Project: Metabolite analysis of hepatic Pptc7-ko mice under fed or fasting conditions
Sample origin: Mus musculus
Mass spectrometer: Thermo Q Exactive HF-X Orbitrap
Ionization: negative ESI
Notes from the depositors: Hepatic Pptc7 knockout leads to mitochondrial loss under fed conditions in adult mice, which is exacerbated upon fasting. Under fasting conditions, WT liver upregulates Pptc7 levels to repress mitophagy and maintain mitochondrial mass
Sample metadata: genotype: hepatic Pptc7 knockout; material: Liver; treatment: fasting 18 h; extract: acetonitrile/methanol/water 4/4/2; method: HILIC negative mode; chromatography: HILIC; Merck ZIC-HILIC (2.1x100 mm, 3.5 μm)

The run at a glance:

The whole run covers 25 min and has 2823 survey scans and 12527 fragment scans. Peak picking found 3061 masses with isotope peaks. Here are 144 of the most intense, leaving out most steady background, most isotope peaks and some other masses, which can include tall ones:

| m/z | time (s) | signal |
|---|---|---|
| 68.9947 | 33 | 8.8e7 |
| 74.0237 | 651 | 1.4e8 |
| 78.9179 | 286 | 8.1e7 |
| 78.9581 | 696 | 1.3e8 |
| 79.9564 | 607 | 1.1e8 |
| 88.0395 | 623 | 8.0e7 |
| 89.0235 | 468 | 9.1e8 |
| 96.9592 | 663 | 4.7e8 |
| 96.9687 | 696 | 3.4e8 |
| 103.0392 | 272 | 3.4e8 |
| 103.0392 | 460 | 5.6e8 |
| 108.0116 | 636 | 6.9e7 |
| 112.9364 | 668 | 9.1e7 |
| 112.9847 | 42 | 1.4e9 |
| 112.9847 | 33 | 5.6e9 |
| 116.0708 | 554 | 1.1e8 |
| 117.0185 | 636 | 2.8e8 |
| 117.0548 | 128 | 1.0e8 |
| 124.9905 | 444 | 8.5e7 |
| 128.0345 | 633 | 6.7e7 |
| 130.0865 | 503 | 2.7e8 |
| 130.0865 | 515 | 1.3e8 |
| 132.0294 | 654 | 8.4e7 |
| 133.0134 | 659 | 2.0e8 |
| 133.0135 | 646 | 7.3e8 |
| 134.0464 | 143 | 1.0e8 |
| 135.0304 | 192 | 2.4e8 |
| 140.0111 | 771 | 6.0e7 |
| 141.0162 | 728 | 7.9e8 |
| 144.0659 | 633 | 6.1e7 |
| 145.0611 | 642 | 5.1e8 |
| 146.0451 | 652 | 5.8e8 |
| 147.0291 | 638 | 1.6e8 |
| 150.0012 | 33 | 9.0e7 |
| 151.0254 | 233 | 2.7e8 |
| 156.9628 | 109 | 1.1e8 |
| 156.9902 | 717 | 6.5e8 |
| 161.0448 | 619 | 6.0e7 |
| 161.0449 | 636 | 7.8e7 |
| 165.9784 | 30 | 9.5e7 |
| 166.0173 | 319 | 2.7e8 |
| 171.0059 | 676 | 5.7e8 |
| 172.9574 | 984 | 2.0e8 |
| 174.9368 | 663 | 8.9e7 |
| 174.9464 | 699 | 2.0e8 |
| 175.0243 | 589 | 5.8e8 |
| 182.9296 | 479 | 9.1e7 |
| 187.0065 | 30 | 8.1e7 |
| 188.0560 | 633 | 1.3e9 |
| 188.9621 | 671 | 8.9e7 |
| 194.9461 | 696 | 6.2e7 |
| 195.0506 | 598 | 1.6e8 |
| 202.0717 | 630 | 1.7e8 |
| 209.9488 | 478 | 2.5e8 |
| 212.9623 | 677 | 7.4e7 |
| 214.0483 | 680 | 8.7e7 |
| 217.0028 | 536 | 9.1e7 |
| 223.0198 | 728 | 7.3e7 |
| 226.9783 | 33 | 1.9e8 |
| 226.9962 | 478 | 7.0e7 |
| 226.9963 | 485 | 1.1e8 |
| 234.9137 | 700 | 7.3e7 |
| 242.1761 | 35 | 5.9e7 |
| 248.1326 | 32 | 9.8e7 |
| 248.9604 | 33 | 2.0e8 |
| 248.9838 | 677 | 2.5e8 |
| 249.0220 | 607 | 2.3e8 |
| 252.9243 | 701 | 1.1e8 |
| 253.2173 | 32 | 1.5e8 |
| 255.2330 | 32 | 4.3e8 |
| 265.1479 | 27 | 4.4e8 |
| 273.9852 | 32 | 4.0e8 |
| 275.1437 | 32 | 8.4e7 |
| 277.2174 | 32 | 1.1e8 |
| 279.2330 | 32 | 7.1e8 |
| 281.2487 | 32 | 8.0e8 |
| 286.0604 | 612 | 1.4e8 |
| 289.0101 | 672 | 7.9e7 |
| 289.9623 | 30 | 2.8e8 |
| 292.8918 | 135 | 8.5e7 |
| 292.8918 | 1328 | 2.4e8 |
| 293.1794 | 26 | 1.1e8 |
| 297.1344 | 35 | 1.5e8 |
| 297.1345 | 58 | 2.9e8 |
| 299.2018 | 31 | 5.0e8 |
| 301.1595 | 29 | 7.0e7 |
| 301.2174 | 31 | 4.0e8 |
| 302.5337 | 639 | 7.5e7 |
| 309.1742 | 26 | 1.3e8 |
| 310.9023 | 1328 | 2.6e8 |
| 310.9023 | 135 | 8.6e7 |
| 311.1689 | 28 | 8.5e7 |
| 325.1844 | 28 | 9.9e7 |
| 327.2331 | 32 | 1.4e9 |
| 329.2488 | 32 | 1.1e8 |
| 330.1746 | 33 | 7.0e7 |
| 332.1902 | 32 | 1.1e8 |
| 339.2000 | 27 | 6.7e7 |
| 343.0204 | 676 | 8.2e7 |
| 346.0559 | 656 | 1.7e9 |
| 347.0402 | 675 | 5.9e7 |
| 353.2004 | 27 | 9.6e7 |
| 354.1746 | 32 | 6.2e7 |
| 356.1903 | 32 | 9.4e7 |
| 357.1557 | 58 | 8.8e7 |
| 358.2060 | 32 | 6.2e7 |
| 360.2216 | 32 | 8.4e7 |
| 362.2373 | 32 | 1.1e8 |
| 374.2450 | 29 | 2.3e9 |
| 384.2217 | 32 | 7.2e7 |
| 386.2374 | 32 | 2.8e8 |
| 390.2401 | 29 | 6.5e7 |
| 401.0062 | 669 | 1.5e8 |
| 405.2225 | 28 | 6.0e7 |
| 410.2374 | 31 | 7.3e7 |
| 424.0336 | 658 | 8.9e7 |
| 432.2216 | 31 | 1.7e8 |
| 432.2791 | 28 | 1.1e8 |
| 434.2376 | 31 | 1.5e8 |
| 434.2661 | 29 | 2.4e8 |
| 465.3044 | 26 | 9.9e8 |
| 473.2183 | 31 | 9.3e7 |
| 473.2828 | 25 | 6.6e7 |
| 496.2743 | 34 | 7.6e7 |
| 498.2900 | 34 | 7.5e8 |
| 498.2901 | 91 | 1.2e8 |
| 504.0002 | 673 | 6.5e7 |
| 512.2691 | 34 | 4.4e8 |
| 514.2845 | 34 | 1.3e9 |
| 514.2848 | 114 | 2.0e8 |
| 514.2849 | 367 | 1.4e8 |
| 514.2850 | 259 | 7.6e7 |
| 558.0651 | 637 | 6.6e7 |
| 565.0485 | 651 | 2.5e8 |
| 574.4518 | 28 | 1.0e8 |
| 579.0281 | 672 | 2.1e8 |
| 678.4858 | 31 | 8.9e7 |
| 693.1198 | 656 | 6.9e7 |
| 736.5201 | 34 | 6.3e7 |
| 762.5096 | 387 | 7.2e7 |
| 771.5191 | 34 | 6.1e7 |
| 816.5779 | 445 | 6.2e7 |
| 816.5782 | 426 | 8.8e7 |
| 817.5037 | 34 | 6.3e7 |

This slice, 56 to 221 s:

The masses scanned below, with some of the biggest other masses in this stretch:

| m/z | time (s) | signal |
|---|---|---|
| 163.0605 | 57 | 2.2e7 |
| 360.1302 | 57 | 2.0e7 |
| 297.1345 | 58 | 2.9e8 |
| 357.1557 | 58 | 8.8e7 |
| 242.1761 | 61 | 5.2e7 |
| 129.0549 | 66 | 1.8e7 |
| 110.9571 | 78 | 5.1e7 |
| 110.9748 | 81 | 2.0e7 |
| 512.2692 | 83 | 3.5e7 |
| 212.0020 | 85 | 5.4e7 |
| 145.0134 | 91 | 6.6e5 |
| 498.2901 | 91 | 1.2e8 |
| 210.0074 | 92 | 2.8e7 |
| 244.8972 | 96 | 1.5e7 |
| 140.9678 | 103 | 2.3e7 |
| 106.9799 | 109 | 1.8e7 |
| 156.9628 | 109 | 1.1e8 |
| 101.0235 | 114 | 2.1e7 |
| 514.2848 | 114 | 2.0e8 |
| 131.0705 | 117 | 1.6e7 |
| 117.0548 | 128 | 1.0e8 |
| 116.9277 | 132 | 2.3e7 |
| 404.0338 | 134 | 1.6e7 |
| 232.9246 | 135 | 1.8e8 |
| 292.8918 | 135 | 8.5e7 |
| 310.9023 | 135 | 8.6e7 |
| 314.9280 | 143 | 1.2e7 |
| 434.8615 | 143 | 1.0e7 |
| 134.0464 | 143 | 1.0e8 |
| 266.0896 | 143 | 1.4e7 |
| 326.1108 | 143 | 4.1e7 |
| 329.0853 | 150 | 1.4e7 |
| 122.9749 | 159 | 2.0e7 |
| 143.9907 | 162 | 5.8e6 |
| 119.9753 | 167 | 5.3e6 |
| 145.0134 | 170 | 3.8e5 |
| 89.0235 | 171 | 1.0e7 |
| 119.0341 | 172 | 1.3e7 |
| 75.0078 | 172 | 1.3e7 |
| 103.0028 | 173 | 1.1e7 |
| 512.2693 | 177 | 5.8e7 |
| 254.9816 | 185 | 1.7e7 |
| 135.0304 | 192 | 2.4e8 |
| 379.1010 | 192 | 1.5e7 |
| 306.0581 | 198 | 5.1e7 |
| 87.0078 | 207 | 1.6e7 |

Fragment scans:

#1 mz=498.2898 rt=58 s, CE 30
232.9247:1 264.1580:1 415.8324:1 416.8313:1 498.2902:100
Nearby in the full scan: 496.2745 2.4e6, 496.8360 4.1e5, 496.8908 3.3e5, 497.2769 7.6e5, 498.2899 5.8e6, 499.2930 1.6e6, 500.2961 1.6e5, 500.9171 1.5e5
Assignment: Best ion formula, uncertain: C26H44NO6S-.

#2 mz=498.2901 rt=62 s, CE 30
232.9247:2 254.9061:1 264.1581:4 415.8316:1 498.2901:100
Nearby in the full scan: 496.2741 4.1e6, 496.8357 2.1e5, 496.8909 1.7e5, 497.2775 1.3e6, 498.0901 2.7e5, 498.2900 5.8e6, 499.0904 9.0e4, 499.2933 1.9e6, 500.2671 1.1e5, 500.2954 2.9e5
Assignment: [M-H]- of C26H45NO6S; a weak lead is Taurochenodeoxycholic acid, CC(CCC(=O)NCCS(=O)(=O)O)C1CCC2C3C(O)CC4CC(O)CCC4(C)C3CCC12C or something close to it. Confidence 0.57.
Peaks: 264.1581 C15H22NO3- | 498.2901 precursor

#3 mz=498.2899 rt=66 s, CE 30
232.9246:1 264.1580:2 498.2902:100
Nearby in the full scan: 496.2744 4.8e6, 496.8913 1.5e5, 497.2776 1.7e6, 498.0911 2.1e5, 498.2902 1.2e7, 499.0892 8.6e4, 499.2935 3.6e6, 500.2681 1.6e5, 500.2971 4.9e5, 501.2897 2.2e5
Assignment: [M-H]- of C26H45NO6S; a weak lead is Taurochenodeoxycholic acid, CC(CCC(=O)NCCS(=O)(=O)O)C1CCC2C3C(O)CC4CC(O)CCC4(C)C3CCC12C or something close to it. Confidence 0.57.
Peaks: 264.1580 C15H22NO3- | 498.2902 precursor

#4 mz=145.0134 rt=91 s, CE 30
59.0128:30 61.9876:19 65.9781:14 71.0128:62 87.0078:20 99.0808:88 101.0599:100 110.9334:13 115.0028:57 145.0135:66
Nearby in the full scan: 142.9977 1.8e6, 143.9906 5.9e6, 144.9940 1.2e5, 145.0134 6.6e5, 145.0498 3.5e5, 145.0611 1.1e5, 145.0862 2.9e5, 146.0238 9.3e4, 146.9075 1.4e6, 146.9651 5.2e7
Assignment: Composition C5H5O5-; not identified further. The spectrum may be mixed.

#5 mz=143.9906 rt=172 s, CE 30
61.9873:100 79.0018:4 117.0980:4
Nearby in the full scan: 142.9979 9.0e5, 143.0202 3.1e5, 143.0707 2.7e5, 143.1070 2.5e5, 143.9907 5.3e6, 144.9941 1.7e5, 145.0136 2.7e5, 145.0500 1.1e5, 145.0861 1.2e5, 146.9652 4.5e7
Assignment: Likely inorganic or metal-containing ion. Confidence 0.65.

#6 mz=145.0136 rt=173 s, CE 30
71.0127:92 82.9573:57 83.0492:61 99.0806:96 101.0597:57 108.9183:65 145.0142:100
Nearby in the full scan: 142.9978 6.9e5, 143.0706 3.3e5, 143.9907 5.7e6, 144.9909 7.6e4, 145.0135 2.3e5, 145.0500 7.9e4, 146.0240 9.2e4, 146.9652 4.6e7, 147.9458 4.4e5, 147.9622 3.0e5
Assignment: Best ion formula, uncertain: C5H5O5-. This scan alone may not settle the call.

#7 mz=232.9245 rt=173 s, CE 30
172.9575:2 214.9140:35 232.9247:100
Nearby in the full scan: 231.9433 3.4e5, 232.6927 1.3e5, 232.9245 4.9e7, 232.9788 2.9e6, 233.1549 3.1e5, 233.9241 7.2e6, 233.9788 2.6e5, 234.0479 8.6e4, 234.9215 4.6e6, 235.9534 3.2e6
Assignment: Likely inorganic or metal-containing ion. Confidence 0.80.

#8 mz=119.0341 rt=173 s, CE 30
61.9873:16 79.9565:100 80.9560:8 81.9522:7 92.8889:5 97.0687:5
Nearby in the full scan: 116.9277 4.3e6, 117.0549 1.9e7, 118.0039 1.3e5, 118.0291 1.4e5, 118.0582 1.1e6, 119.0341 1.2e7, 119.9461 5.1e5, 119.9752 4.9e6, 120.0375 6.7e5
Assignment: Best ion formula, uncertain: C4H7O4-. Much of the strong signal is not assigned to this ion.

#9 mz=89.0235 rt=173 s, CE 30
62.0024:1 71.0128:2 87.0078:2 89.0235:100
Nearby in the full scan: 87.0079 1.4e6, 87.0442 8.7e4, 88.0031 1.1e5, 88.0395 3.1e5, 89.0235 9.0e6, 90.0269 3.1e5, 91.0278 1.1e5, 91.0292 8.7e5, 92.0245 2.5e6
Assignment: C3H5O3-; most likely C3H6O3 as [M-H]-. No structure assigned.

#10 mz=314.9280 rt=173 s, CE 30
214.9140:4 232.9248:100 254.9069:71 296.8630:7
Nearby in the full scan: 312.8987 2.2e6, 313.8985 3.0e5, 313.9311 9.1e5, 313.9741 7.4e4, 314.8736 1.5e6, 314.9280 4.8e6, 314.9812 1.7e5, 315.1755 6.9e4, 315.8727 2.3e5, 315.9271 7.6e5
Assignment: Likely inorganic or metal-containing ion. Confidence 0.80.

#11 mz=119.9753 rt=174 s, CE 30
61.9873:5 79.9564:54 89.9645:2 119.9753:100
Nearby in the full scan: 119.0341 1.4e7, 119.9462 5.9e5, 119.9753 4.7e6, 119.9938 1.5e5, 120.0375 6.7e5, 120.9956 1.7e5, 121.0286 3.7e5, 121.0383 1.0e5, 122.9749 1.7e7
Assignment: C2H2NO3S-; most likely C2H3NO3S as [M-H]-. No structure assigned. Confidence 0.84.
Structure candidates for C2H3NO3S [M-H]-, most likely first: cyanomethanesulfonic acid, N#CCS(=O)(=O)O (11%) | oxirene-2-sulfonamide, NS(=O)(=O)C1=CO1 (4%) | something else (85%)
Peaks: 89.9645 CNO2S- loss of CH2O | 119.9753 precursor

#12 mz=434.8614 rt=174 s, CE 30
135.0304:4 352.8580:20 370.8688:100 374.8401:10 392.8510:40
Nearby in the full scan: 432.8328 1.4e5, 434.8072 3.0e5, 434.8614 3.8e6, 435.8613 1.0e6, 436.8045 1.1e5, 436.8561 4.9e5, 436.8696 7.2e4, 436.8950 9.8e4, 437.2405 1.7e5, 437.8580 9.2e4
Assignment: Likely inorganic or metal-containing ion. Confidence 0.80.

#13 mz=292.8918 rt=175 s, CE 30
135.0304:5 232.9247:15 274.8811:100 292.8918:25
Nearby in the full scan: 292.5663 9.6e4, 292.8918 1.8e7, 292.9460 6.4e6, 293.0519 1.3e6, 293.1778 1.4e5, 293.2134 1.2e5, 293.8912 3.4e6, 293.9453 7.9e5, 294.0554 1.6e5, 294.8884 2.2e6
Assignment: Best ion formula, uncertain: C5H3Cl2O8S-. Confidence 0.69.
Peaks: 232.9247 C4H3Cl2O7- loss of COS | 274.8811 C5HCl2O7S- loss of H2O | 292.8918 precursor

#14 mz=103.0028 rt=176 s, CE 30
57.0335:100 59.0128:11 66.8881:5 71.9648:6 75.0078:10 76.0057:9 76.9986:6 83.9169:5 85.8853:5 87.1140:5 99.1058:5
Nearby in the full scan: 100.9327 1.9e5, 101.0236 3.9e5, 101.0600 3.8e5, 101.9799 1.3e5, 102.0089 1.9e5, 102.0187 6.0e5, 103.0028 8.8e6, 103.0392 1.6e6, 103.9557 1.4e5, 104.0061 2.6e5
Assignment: Mass differences fit CO to 75.0078, CO2 to 59.0128. No formula scored well. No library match.

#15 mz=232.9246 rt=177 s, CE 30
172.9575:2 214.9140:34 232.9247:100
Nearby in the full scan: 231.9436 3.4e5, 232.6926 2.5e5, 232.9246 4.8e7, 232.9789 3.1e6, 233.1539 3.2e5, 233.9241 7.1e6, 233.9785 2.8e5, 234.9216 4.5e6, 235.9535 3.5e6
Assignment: Likely inorganic or metal-containing ion. Confidence 0.80.

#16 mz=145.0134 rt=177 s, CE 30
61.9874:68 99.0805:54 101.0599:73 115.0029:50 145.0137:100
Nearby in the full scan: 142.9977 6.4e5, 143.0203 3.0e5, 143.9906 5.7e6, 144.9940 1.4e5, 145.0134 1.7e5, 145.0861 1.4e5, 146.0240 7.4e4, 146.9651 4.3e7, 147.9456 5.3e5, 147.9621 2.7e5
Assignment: Best ion formula, uncertain: C5H5O5-. This scan alone may not settle the call. The spectrum may be mixed.

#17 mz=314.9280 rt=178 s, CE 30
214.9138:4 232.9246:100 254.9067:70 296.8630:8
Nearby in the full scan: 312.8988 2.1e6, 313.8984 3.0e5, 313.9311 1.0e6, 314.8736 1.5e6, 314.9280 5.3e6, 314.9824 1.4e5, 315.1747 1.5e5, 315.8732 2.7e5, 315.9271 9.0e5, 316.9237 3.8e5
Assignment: Likely inorganic or metal-containing ion. Confidence 0.80.

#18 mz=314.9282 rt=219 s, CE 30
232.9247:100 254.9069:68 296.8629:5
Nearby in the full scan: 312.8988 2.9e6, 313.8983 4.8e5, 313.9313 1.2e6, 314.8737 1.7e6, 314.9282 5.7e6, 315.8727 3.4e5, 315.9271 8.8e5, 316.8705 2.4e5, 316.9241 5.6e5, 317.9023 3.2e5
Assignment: Likely inorganic or metal-containing ion. Confidence 0.80.

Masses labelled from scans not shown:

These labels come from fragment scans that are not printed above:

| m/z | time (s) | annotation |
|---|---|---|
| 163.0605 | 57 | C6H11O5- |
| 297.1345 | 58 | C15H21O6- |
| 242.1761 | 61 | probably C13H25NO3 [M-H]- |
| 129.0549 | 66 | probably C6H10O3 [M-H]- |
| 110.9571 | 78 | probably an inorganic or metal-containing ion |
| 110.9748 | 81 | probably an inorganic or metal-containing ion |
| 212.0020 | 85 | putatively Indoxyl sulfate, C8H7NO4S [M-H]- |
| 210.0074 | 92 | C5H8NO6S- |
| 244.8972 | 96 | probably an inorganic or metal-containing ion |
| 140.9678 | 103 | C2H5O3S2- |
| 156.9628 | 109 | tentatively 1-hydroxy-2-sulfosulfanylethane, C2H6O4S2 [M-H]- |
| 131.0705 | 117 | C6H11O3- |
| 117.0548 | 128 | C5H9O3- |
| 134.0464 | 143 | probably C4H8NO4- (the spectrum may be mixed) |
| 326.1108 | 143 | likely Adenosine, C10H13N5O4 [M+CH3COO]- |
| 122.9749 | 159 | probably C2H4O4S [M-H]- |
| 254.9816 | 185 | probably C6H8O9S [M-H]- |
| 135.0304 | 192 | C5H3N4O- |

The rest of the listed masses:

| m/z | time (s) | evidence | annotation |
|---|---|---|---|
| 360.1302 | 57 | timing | probably [M+NO3]- of the molecule that gives 297.1345 (C15H22O6) |
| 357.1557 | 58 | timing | probably [M+CH3COO]- of the molecule that gives 297.1345 (C15H22O6) |
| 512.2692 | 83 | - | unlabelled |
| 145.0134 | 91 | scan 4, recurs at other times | probably C5H5O5- (the spectrum may be mixed) (perhaps background, or a peak's tail) |
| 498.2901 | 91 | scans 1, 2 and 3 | tentatively Taurochenodeoxycholic acid or an isomer, C26H45NO6S [M-H]- |
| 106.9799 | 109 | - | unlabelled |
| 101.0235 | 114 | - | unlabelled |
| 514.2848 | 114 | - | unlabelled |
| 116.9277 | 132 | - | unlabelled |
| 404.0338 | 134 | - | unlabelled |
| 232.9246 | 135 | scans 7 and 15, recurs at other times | probably an inorganic or metal-containing ion (perhaps background, or a peak's tail) |
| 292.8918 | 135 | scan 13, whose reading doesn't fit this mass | unlabelled |
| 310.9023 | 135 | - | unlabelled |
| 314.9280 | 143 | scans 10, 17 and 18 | probably an inorganic or metal-containing ion |
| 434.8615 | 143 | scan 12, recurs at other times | probably an inorganic or metal-containing ion (perhaps background, or a peak's tail) |
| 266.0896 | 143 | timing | probably [M-H]- of the molecule that gives 326.1108 (likely Adenosine) |
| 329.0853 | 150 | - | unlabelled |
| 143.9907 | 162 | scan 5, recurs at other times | probably an inorganic or metal-containing ion (perhaps background, or a peak's tail) |
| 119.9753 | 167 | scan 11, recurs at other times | probably C2H3NO3S [M-H]- (perhaps background, or a peak's tail) |
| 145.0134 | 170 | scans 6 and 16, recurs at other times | tentatively C5H5O5- (perhaps background, or a peak's tail) |
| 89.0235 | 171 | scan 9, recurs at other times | probably C3H6O3 [M-H]- (perhaps background, or a peak's tail) |
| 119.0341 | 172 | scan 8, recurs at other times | tentatively C4H7O4- (the spectrum may be mixed) (perhaps background, or a peak's tail) |
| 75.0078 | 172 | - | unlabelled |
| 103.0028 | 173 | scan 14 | unlabelled |
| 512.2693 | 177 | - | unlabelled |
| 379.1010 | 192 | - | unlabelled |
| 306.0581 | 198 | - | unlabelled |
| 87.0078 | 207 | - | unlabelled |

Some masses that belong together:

- At 58 s, 3 masses probably come from one molecule, C15H22O6: 297.1345 [M-H]-, 357.1557 [M+CH3COO]- and 360.1302 [M+NO3]-.
- At 143 s, 2 masses probably come from one molecule, likely Adenosine (C10H13N5O4): 326.1108 [M+CH3COO]- and 266.0896 [M-H]-.